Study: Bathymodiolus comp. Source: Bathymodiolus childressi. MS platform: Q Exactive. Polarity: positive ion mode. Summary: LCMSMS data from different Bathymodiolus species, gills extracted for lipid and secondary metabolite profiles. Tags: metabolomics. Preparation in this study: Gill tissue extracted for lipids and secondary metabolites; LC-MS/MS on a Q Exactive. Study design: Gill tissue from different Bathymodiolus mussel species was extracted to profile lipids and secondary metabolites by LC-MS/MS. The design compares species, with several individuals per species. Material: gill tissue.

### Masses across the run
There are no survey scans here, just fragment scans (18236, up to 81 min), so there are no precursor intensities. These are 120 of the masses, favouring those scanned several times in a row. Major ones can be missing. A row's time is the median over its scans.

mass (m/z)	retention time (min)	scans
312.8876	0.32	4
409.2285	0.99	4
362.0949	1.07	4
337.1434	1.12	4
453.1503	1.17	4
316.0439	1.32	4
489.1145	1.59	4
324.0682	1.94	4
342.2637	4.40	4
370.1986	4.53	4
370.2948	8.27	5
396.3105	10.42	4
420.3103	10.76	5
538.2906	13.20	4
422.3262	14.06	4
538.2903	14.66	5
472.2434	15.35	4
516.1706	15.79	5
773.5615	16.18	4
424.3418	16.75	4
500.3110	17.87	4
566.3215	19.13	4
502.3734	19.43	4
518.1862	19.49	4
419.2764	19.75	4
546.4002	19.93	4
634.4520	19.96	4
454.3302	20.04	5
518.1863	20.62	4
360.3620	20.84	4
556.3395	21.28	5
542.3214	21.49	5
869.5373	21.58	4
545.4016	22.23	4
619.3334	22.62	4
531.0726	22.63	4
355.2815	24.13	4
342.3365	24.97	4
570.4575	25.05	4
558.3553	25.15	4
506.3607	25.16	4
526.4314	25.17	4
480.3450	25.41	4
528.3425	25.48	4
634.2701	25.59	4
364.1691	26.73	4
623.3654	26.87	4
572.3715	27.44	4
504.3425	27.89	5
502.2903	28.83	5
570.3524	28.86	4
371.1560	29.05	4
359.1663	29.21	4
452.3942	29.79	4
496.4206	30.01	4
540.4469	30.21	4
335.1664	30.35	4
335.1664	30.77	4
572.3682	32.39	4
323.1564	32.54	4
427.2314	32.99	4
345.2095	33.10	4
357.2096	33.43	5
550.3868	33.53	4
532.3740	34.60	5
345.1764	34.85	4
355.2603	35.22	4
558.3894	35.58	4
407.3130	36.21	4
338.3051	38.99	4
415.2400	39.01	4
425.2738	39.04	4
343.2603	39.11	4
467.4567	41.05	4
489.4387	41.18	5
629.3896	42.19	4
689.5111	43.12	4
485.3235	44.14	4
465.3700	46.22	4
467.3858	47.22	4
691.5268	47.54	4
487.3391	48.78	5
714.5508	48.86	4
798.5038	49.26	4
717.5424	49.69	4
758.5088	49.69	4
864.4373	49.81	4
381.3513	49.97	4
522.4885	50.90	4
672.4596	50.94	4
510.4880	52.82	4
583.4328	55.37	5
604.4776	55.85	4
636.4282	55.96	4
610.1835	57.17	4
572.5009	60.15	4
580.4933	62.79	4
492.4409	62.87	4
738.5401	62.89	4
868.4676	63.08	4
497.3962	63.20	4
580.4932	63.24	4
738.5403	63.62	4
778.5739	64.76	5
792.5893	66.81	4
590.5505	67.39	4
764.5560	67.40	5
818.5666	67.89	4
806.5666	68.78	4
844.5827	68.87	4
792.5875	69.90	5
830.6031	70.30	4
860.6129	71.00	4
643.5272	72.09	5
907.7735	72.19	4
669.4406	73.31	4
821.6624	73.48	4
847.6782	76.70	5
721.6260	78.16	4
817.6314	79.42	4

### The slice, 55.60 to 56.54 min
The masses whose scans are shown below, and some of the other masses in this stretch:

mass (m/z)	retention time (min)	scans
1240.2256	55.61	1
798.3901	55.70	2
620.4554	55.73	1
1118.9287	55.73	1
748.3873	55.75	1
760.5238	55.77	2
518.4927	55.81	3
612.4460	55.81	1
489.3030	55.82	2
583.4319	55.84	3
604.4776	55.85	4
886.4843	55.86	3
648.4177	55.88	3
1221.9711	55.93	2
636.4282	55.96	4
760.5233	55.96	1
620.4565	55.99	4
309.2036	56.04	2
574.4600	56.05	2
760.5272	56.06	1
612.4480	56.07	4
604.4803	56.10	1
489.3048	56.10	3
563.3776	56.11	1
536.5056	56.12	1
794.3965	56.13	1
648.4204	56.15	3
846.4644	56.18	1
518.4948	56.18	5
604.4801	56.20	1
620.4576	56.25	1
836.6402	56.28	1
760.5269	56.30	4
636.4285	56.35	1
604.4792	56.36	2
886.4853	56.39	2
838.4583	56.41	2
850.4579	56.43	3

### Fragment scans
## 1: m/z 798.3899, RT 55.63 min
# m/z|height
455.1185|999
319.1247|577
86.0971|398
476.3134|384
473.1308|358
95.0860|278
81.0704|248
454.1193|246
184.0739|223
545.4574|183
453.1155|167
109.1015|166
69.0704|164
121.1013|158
Small ions: 121.1013 C9H13+, 109.1015 C8H13+, 95.0860 C7H11+, 86.0971 C5H12N+, 81.0704 C6H9+, 69.0704 C5H9+.

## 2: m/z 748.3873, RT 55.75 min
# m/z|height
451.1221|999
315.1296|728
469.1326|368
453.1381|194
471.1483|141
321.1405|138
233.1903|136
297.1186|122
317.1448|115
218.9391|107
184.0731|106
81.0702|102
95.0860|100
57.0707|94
Small ions: 95.0860 C7H11+, 81.0702 C6H9+.

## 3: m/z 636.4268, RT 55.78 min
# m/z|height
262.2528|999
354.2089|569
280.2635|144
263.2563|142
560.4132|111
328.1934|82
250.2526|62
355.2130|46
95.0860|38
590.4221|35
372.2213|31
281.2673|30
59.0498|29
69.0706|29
Unknown.

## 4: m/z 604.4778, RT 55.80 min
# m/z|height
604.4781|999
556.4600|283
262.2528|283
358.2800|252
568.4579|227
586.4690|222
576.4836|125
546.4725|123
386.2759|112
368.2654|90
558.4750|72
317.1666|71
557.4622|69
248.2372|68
Mass differences fit H2O to 586.4690, CO to 576.4836, 2 H2O to 568.4579, CH2O2 to 558.4750.

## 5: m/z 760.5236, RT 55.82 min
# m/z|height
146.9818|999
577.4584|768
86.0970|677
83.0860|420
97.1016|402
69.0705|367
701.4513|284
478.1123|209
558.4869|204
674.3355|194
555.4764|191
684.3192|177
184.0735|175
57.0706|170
Likely formula C42H76NO7P ([M+Na]+, ion C42H76NNaO7P+). Confidence 0.81. Likely class: Glycerophospholipids.
Assigned peaks: m/z 558.4869 C34H65NNaO3+ | m/z 555.4764 C35H64NaO3+ | m/z 146.9818 C2H5NaO4P+ | m/z 97.1016 C7H13+ | m/z 86.0970 C5H12N+ | m/z 83.0860 C6H11+ | m/z 69.0705 C5H9+ | m/z 57.0706 C4H9+

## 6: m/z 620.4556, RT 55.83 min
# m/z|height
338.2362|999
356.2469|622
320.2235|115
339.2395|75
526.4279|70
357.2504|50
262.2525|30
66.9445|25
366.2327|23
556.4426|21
Ion formula probably C33H65NO7P+. The selected precursor is its M+2 isotope peak.

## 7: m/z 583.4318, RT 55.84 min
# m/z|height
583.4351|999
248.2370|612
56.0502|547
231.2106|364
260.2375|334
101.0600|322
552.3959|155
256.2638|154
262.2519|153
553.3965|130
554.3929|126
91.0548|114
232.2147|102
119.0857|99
Small ions: 119.0857 C9H11+, 101.0600 C5H9O2+, 91.0548 C7H7+.

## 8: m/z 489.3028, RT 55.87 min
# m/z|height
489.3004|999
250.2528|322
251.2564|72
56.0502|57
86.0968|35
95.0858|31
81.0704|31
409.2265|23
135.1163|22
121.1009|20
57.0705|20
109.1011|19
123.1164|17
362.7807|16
Small ions: 109.1011 C8H13+, 95.0858 C7H11+, 86.0968 C5H12N+, 81.0704 C6H9+, 57.0705 C4H9+.

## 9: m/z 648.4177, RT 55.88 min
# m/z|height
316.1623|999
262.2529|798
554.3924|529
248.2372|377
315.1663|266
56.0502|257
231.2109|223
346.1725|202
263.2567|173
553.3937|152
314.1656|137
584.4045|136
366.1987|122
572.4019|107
Mass differences fit CH2O2 + H2O to 584.4045.

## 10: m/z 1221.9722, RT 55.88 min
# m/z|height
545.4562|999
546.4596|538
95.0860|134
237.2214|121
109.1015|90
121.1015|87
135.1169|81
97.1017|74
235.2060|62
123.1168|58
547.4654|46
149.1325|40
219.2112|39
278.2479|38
Small ions: 135.1169 C10H15+, 123.1168 C9H15+, 121.1015 C9H13+, 109.1015 C8H13+, 97.1017 C7H13+, 95.0860 C7H11+.

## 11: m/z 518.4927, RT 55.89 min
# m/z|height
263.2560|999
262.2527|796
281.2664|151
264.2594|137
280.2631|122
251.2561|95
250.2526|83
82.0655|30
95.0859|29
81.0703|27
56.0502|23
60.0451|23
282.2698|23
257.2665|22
The ion is C34H64NO2+. Some main peaks are unassigned, so the spectrum may be mixed.

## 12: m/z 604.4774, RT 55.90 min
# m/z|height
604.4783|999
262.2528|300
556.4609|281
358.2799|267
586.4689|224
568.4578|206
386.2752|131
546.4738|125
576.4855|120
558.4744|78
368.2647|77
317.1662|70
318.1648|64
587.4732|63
Mass differences fit H2O to 586.4689, CO to 576.4855, 2 H2O to 568.4578, CH2O2 to 558.4744.

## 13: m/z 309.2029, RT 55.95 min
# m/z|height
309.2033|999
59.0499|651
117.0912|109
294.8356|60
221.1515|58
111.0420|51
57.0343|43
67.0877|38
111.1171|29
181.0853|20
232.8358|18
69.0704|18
Tentatively 2,2,4-Trimethyl-1,3-pentadienol diisobutyrate, CC(C)C(=O)OCC(C)(C)C(OC(=O)C(C)C)C(C)C or a related isomer (C16H30O4, [M+Na]+). Confidence 0.60.
Assigned peaks: m/z 309.2033 C16H30NaO4+ (precursor) | m/z 221.1515 C12H22NaO2+ | m/z 117.0912 C6H13O2+ | m/z 111.1171 C8H15+ | m/z 111.0420 C4H8NaO2+ | m/z 59.0499 C3H7O+ | m/z 57.0343 C3H5O+
Chance of each structure for C16H30O4 [M+Na]+: 2,2,4-Trimethyl-1,3-pentadienol diisobutyrate, CC(C)C(=O)OCC(C)(C)C(OC(=O)C(C)C)C(C)C, p=30% | other, p=70%

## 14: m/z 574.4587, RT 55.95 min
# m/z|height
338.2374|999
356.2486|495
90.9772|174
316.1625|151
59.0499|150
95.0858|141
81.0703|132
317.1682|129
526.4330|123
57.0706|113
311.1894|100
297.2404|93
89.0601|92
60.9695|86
Small ions: 95.0858 C7H11+, 89.0601 C4H9O2+, 81.0703 C6H9+, 57.0706 C4H9+.

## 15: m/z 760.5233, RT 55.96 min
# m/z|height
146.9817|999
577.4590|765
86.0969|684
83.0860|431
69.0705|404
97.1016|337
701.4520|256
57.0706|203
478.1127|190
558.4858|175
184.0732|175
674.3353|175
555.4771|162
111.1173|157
Likely formula C42H76NO7P ([M+Na]+, ion C42H76NNaO7P+). Confidence 0.81. Likely class: Glycerophospholipids.
Assigned peaks: m/z 701.4520 C39H67NaO7P+ | m/z 558.4858 C34H65NNaO3+ | m/z 146.9817 C2H5NaO4P+ | m/z 111.1173 C8H15+ | m/z 97.1016 C7H13+ | m/z 86.0969 C5H12N+ | m/z 83.0860 C6H11+ | m/z 69.0705 C5H9+ | m/z 57.0706 C4H9+

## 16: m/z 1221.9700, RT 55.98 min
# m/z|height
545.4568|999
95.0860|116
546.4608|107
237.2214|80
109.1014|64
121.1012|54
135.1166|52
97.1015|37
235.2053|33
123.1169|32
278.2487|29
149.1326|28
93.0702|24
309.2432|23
Small ions: 121.1012 C9H13+, 109.1014 C8H13+, 95.0860 C7H11+.

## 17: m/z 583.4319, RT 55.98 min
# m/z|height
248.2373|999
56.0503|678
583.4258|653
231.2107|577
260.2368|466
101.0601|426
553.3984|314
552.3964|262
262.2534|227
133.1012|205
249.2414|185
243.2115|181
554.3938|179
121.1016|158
Small ions: 133.1012 C10H13+, 121.1016 C9H13+, 101.0601 C5H9O2+.

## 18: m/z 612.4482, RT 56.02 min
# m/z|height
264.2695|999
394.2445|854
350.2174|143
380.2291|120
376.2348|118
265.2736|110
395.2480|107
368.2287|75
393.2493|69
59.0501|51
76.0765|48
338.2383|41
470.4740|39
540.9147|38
Formula candidates: C34H62NO8+ 0.27.

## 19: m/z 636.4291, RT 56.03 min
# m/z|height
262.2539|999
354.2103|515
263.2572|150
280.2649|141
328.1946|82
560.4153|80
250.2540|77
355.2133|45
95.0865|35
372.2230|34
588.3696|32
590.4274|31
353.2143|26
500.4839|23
Formula candidates: C36H62NO6S+ 0.55. If right, neutral C36H61NO6S, [M+H]+. Assuming C36H62NO6S+: assigned ions: 560.4153 C34H58NO3S+, 354.2103 C19H32NO3S+, 328.1946 C17H30NO3S+, 280.2649 C18H34NO+, 262.2539 C18H32N+, 250.2540 C17H32N+.

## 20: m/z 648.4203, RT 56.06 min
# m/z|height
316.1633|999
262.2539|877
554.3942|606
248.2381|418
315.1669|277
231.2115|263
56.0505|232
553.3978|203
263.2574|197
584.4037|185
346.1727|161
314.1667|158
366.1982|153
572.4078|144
No confident match or formula.

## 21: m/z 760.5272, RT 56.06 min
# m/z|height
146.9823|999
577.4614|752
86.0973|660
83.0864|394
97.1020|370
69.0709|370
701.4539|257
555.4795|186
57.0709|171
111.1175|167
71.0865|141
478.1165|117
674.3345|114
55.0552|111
Likely formula C42H76NO7P ([M+Na]+, ion C42H76NNaO7P+). Confidence 0.82. Likely class: Glycerophospholipids.
Assigned peaks: m/z 701.4539 C39H67NaO7P+ | m/z 555.4795 C37H63O3+ | m/z 146.9823 C2H5NaO4P+ | m/z 111.1175 C8H15+ | m/z 97.1020 C7H13+ | m/z 86.0973 C5H12N+ | m/z 83.0864 C6H11+ | m/z 71.0865 C5H11+ | m/z 69.0709 C5H9+ | m/z 57.0709 C4H9+ | m/z 55.0552 C4H7+

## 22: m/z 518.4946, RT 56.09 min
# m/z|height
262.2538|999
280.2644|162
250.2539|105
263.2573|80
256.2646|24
Tentatively the lipid Cer 34:2;O2 (C34H65NO3, [M+H-H2O]+). Confidence 0.58.
Assigned peaks: m/z 280.2644 C18H34NO+ | m/z 262.2538 C18H32N+ | m/z 250.2539 C17H32N+

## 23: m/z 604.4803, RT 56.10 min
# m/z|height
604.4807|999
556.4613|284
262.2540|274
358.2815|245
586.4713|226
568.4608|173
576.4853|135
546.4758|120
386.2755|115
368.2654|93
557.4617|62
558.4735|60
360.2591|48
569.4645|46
Mass differences fit H2O to 586.4713, 2 H2O to 568.4608.

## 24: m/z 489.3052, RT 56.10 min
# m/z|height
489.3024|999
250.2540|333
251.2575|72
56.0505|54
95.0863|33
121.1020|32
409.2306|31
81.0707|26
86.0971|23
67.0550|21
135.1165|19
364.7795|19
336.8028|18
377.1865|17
Small ions: 121.1020 C9H13+, 95.0863 C7H11+, 86.0971 C5H12N+, 67.0550 C5H7+.

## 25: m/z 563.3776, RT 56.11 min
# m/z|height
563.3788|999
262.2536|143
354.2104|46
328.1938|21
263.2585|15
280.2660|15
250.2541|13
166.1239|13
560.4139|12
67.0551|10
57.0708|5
The ion is C27H56NaO10+. Another ion of the same compound would help confirm this.

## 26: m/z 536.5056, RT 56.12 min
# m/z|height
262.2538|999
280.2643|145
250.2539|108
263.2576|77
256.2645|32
Tentatively the lipid Cer 34:2;O2 (C34H65NO3, [M+H]+). Confidence 0.54.
Assigned peaks: m/z 280.2643 C18H34NO+ | m/z 262.2538 C18H32N+ | m/z 250.2539 C17H32N+

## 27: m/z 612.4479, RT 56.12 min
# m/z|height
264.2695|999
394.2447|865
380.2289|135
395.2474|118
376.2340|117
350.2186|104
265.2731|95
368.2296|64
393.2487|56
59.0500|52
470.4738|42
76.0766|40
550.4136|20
Formula candidates: C34H62NO8+ 0.47.

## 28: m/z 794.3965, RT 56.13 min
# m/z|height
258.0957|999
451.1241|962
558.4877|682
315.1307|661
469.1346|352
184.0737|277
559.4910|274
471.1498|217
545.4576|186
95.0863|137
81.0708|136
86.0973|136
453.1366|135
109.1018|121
Small ions: 109.1018 C8H13+, 95.0863 C7H11+.

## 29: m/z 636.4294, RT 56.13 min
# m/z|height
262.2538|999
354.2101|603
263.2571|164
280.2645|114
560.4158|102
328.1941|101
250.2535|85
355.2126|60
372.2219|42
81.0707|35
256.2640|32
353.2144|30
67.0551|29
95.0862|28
Formula candidates: C36H62NO6S+ 0.81. Assuming C36H62NO6S+: assigned ions: 560.4158 C34H58NO3S+, 372.2219 C19H34NO4S+, 354.2101 C19H32NO3S+, 328.1941 C17H30NO3S+, 280.2645 C18H34NO+, 262.2538 C18H32N+, 250.2535 C17H32N+.

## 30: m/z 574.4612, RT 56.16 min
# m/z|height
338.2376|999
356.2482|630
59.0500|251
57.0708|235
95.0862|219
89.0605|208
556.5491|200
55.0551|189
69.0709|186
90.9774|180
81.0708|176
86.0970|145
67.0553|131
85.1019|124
Small ions: 95.0862 C7H11+, 89.0605 C4H9O2+, 86.0970 C5H12N+, 85.1019 C6H13+.

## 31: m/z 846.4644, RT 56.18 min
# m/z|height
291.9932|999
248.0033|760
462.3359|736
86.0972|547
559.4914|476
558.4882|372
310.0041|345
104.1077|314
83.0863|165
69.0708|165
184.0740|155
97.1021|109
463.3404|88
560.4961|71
Small ions: 104.1077 C5H14NO+, 83.0863 C6H11+.

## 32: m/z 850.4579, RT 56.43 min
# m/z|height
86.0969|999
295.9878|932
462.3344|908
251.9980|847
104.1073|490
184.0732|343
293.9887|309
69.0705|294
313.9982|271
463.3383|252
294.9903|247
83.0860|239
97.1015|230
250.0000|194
Small ions: 104.1073 C5H14NO+, 97.1015 C7H13+, 86.0969 C5H12N+, 83.0860 C6H11+, 69.0705 C5H9+.

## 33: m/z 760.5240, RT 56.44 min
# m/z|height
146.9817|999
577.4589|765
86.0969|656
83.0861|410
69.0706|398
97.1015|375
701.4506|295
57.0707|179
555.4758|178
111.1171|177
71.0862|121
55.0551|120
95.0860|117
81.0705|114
Likely formula C42H76NO7P ([M+Na]+, ion C42H76NNaO7P+). Confidence 0.83. Likely class: Glycerophospholipids.
Assigned peaks: m/z 555.4758 C35H64NaO3+ | m/z 146.9817 C2H5NaO4P+ | m/z 111.1171 C8H15+ | m/z 97.1015 C7H13+ | m/z 95.0860 C7H11+ | m/z 86.0969 C5H12N+ | m/z 83.0861 C6H11+ | m/z 81.0705 C6H9+ | m/z 71.0862 C5H11+ | m/z 69.0706 C5H9+ | m/z 57.0707 C4H9+ | m/z 55.0551 C4H7+

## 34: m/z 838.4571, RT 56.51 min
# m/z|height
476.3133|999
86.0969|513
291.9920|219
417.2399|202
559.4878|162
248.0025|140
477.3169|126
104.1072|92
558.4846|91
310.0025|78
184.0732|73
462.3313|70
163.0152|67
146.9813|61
Small ions: 104.1072 C5H14NO+, 86.0969 C5H12N+.

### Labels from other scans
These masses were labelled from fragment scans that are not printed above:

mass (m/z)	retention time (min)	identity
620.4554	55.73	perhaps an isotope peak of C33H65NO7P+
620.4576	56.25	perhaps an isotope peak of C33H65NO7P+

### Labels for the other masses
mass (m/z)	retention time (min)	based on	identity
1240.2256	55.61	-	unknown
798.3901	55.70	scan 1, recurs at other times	unknown (perhaps background, or a peak's tail)
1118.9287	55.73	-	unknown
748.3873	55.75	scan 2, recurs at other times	unknown (perhaps background, or a peak's tail)
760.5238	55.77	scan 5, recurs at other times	probably C42H76NO7P [M+Na]+ (perhaps background, or a peak's tail)
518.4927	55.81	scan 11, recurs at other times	probably C34H64NO2+ (the spectrum may be mixed) (perhaps background, or a peak's tail)
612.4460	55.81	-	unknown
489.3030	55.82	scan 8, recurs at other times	unknown (perhaps background, or a peak's tail)
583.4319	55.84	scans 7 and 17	unknown
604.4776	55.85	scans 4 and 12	unknown
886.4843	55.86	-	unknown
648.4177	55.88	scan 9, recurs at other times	unknown (perhaps background, or a peak's tail)
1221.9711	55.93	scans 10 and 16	unknown
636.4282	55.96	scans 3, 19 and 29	unknown
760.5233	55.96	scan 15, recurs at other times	probably C42H76NO7P [M+Na]+ (perhaps background, or a peak's tail)
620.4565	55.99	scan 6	perhaps an isotope peak of C33H65NO7P+
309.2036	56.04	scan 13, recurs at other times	tentatively 2,2,4-Trimethyl-1,3-pentadienol diisobutyrate or an isomer, C16H30O4 [M+Na]+, usually a lab contaminant (perhaps background, or a peak's tail)
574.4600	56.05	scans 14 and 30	unknown
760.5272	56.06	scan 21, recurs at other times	probably C42H76NO7P [M+Na]+ (perhaps background, or a peak's tail)
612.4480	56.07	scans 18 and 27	unknown
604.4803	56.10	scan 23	unknown
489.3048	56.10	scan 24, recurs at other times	unknown (perhaps background, or a peak's tail)
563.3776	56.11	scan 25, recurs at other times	probably C27H56NaO10+ (perhaps background, or a peak's tail)
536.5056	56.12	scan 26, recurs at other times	tentatively Cer 34:2;O2, C34H65NO3 [M+H]+ (perhaps background, or a peak's tail)
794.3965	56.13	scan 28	unknown
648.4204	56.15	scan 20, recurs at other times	unknown (perhaps background, or a peak's tail)
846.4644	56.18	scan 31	unknown
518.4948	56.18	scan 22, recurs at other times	tentatively Cer 34:2;O2, C34H65NO3 [M+H-H2O]+ (perhaps background, or a peak's tail)
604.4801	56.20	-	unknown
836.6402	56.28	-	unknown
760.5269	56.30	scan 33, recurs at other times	probably C42H76NO7P [M+Na]+ (perhaps background, or a peak's tail)
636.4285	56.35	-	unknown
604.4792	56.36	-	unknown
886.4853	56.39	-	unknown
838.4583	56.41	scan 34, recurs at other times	unknown (perhaps background, or a peak's tail)
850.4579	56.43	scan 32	unknown